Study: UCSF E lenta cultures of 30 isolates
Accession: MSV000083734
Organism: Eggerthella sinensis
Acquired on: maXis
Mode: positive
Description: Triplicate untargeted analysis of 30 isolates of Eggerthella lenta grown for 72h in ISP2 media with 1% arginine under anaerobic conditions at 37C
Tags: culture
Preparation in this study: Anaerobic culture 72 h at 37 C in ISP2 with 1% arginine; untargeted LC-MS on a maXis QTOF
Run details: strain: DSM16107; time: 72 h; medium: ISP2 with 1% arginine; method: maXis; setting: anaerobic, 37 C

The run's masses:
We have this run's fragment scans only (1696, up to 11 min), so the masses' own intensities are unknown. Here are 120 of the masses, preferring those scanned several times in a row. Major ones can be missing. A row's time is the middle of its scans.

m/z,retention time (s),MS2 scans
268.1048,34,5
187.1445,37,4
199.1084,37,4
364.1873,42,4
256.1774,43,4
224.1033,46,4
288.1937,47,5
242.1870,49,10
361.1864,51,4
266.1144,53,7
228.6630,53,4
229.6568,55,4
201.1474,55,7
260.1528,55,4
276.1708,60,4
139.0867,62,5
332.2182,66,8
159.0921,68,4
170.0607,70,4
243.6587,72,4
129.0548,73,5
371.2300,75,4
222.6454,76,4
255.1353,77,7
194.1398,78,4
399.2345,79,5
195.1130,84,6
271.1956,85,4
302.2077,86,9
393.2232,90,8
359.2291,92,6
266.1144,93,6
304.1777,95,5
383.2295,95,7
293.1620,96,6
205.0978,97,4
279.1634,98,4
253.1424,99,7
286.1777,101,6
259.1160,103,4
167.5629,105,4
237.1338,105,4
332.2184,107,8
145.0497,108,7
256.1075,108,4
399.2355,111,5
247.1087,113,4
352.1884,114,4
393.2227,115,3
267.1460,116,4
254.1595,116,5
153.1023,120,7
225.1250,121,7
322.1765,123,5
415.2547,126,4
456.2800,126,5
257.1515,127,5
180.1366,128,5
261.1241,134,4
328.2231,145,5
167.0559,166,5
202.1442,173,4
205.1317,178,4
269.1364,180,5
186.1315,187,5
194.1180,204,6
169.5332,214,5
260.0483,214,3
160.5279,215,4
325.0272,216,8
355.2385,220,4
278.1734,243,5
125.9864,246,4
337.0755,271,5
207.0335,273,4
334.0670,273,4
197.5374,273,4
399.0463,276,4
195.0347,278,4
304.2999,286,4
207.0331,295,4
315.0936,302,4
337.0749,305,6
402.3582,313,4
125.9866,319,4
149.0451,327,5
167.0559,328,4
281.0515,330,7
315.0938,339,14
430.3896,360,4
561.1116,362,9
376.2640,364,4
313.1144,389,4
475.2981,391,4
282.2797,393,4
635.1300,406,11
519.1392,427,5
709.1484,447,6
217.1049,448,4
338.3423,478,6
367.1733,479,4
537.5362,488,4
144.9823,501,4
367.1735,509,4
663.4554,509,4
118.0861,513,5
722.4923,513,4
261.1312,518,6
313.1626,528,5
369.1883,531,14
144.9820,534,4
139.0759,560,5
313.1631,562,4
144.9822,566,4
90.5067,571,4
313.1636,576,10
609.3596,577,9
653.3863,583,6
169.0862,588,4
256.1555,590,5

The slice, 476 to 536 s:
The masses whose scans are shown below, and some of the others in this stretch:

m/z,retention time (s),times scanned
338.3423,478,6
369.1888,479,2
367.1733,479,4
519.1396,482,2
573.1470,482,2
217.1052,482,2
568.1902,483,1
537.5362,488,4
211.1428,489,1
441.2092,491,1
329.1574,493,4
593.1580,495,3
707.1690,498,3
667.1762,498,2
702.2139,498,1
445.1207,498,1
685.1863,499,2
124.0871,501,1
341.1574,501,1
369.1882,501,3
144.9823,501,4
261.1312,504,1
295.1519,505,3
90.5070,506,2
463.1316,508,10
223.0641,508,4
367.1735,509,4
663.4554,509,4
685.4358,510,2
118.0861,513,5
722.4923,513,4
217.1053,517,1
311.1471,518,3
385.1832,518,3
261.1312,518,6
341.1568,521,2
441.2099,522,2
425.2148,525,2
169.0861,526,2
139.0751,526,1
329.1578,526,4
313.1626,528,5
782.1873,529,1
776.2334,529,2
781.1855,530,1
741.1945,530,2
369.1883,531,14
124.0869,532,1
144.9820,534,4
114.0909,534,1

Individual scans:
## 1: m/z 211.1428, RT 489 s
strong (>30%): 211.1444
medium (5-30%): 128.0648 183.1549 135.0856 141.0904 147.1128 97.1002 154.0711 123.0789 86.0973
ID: Fragments with one fitting formula: 147.1128 C6H15N2O2+, 86.0973 C5H12N+. Often a marker: 86.0973 (leucine or isoleucine immonium); isomers are possible. Formula: undetermined. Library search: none.

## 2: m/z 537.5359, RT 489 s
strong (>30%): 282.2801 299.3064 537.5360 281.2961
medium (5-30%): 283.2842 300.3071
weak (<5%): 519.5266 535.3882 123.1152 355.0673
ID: [M+H]+ of C34H68N2O2; a weak lead is N-[2-(hexadecanoylamino)ethyl]hexadecanamide, CCCCCCCCCCCCCCCC(=O)NCCNC(=O)CCCCCCCCCCCCCCC or something close to it. Estimated probability 0.66. Likely class: Fatty Acyls.
Peaks:
  537.5360: C34H69N2O2+ (precursor)
  299.3064: C18H39N2O+
  282.2801: C18H36NO+
  281.2961: C18H37N2+

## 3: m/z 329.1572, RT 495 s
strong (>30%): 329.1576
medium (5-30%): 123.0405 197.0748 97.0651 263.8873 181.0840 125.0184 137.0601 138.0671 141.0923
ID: Formula: undetermined. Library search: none.

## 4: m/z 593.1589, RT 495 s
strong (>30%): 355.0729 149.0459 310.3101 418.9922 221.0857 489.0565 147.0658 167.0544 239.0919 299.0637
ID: Reads as siloxane background ion. Estimated probability 0.95.

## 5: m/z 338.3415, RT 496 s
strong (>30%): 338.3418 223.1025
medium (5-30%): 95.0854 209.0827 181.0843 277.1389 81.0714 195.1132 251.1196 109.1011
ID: Tentative composition C22H44NO+. A better scan would help confirm this. Some main peaks are unassigned, so the spectrum may be mixed.

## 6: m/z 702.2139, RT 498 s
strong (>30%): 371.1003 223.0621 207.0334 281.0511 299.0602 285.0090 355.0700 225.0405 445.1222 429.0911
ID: Formula: undetermined. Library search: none.

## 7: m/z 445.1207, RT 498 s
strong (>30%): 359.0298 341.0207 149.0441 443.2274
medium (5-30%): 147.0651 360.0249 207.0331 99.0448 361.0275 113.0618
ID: Reads as siloxane background ion. Estimated probability 0.72.

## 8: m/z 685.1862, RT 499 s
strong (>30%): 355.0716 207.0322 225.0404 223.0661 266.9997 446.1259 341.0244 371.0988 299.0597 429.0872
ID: Formula: undetermined. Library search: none.

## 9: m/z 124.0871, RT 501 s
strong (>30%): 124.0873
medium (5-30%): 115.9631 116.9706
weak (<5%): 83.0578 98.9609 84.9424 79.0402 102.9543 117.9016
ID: Tentative composition C6H10N3+. A better scan would help confirm this.

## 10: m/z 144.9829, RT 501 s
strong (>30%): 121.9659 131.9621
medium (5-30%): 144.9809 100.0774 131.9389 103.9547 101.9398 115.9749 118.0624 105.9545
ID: Tentative composition C5H2N2NaS+. A better scan would help confirm this. Some main peaks are unassigned, so the spectrum may be mixed.

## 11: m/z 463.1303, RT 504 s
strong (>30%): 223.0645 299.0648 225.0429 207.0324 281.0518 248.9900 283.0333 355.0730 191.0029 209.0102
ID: Formula: undetermined. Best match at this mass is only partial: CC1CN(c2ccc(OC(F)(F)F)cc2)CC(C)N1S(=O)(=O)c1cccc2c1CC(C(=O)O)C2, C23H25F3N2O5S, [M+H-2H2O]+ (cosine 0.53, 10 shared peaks).

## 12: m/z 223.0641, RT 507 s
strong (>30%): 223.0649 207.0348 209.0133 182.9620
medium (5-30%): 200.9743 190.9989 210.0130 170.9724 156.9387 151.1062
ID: Tentative composition C9H19S3+. A better scan would help confirm this. Some main peaks are unassigned, so the spectrum may be mixed.

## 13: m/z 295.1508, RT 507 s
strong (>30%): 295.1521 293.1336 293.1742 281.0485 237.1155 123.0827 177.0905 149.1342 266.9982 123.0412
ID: Formula: undetermined. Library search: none.

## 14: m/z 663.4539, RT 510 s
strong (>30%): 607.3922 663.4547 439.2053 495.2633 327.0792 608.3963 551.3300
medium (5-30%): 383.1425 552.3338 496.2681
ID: Likely Tris(2,4-di-tert-butylphenyl)phosphate, CC(C)(C)c1ccc(OP(=O)(Oc2ccc(C(C)(C)C)cc2C(C)(C)C)Oc2ccc(C(C)(C)C)cc2C(C)(C)C)c(C(C)(C)C)c1 (C42H63O4P, [M+H]+). Estimated probability 0.81.
Peaks:
  663.4547: C42H64O4P+ (precursor)
  607.3922: C38H56O4P+ (C4H8 lost)
  551.3300: C34H48O4P+
  439.2053: C26H32O4P+
  383.1425: C22H24O4P+
Possible structures for C42H63O4P [M+H]+ (probability):
  Tris(2,4-di-tert-butylphenyl)phosphate, CC(C)(C)c1ccc(OP(=O)(Oc2ccc(C(C)(C)C)cc2C(C)(C)C)Oc2ccc(C(C)(C)C)cc2C(C)(C)C)c(C(C)(C)C)c1: 0.81
  something else: 0.19

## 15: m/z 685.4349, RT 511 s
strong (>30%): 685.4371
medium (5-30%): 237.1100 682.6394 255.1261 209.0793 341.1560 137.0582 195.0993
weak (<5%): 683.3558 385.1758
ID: Comes out with scan 14, and the two masses fit one molecule, C42H63O4P, as [M+H]+ there and [M+Na]+ here. The ion is then C42H63NaO4P+.

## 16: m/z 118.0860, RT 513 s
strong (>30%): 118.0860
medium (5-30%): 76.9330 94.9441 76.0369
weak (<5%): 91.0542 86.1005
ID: The ion is C5H12NO2+. A better scan would help confirm this.

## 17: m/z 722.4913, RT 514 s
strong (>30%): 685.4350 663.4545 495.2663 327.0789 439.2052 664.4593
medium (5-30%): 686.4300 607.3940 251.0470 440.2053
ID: Tentative composition C44H69NO5P+. Estimated probability 0.58.
Peaks:
  663.4545: C42H64O4P+ (C2H5NO lost)
  607.3940: C38H56O4P+
  495.2663: C30H40O4P+
  439.2052: C26H32O4P+
  327.0789: C18H16O4P+
  251.0470: C12H12O4P+

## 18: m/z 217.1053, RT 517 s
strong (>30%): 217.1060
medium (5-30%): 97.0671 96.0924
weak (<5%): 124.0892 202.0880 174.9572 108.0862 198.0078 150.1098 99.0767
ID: Formula: undetermined. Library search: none.

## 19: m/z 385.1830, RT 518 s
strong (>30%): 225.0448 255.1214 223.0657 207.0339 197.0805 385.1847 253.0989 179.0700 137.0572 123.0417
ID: Reads as siloxane background ion. A better scan would help confirm this. Estimated probability 0.93.

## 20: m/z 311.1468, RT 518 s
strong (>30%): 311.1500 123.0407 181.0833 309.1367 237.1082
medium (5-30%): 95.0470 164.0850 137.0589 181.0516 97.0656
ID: Fragments with one fitting formula: 97.0656 C6H9O+. Formula: undetermined. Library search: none.

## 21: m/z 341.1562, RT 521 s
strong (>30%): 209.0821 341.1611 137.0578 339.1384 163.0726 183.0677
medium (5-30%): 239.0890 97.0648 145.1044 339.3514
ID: Formula: undetermined. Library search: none.

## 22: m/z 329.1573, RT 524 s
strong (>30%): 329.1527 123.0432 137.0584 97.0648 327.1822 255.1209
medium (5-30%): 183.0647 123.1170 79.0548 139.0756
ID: Fragments with one fitting formula: 123.1170 C9H15+, 79.0548 C6H7+. Formula: undetermined. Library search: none.

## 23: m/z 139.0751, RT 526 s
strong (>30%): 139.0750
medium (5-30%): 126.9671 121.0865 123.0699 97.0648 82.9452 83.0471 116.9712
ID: The ion is C8H11O2+. A better scan would help confirm this.

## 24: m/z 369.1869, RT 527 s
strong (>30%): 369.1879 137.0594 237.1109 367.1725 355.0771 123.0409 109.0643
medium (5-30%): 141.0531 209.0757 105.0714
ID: Formula: undetermined. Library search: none.

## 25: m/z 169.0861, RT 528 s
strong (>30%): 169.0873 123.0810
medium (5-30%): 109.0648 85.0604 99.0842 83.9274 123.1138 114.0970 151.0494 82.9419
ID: C9H13O3+; most likely C9H12O3 as [M+H]+. No structure assigned.

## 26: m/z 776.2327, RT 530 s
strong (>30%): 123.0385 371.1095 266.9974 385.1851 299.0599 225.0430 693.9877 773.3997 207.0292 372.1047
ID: Reads as siloxane background ion. A better scan would help confirm this. Estimated probability 0.93.

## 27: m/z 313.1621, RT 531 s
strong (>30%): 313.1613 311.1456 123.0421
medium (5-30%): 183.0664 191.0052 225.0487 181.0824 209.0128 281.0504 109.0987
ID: Formula: undetermined. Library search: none.

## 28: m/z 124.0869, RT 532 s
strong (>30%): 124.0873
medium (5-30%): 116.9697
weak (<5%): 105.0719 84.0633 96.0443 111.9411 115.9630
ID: Tentative composition C6H10N3+.

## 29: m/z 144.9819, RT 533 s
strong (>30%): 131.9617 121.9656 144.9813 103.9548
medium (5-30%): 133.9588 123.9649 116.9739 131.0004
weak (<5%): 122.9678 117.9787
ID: Reads as inorganic or metal-containing ion. Estimated probability 0.80.

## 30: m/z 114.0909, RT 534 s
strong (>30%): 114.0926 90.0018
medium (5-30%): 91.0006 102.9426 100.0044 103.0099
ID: The ion is C6H12NO+. A better scan would help confirm this.

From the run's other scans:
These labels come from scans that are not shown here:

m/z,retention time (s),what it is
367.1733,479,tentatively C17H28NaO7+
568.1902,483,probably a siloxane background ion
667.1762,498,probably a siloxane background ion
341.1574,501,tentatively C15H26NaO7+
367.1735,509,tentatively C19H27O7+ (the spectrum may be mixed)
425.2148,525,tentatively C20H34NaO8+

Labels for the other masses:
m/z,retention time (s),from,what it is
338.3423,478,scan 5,tentatively C22H44NO+ (the spectrum may be mixed)
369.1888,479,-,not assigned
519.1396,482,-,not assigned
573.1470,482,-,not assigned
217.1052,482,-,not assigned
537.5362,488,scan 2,"tentatively N-[2-(hexadecanoylamino)ethyl]hexadecanamide or an isomer, C34H68N2O2 [M+H]+, usually a lab contaminant"
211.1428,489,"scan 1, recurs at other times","not assigned (perhaps background, or a peak's tail)"
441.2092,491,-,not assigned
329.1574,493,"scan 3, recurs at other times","not assigned (perhaps background, or a peak's tail)"
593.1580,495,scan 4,probably a siloxane background ion
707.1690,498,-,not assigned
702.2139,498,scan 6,not assigned
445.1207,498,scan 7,probably a siloxane background ion
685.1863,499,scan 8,not assigned
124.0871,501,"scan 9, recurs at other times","tentatively C6H10N3+ (perhaps background, or a peak's tail)"
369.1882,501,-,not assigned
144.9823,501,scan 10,tentatively C5H2N2NaS+ (the spectrum may be mixed)
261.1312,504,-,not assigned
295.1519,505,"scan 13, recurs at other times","not assigned (perhaps background, or a peak's tail)"
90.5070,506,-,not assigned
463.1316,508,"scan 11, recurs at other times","not assigned (perhaps background, or a peak's tail)"
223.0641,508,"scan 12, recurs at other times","tentatively C9H19S3+ (the spectrum may be mixed) (perhaps background, or a peak's tail)"
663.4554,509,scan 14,"likely Tris(2,4-di-tert-butylphenyl)phosphate, C42H63O4P [M+H]+, usually a lab contaminant"
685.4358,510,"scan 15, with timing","probably [M+Na]+ of the molecule that gives 663.4554 (likely Tris(2,4-di-tert-butylphenyl)phosphate), usually a lab contaminant"
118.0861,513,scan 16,probably C5H12NO2+
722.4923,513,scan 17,tentatively C44H69NO5P+
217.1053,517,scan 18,not assigned
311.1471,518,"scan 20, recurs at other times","not assigned (perhaps background, or a peak's tail)"
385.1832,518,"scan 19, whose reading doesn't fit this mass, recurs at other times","not assigned (perhaps background, or a peak's tail)"
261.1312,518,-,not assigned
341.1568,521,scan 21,not assigned
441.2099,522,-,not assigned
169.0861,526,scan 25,probably C9H12O3 [M+H]+
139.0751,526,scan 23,probably C8H11O2+
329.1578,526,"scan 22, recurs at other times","not assigned (perhaps background, or a peak's tail)"
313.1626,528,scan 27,not assigned
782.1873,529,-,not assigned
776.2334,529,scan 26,probably a siloxane background ion
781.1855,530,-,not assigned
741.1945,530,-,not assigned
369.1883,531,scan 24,not assigned
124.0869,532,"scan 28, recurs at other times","tentatively C6H10N3+ (perhaps background, or a peak's tail)"
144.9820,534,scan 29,probably an inorganic or metal-containing ion
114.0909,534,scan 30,probably C6H12NO+

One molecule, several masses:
- At 509 s, 2 masses probably come from one molecule, likely Tris(2,4-di-tert-butylphenyl)phosphate (C42H63O4P), usually a lab contaminant: 663.4554 [M+H]+ and 685.4358 [M+Na]+.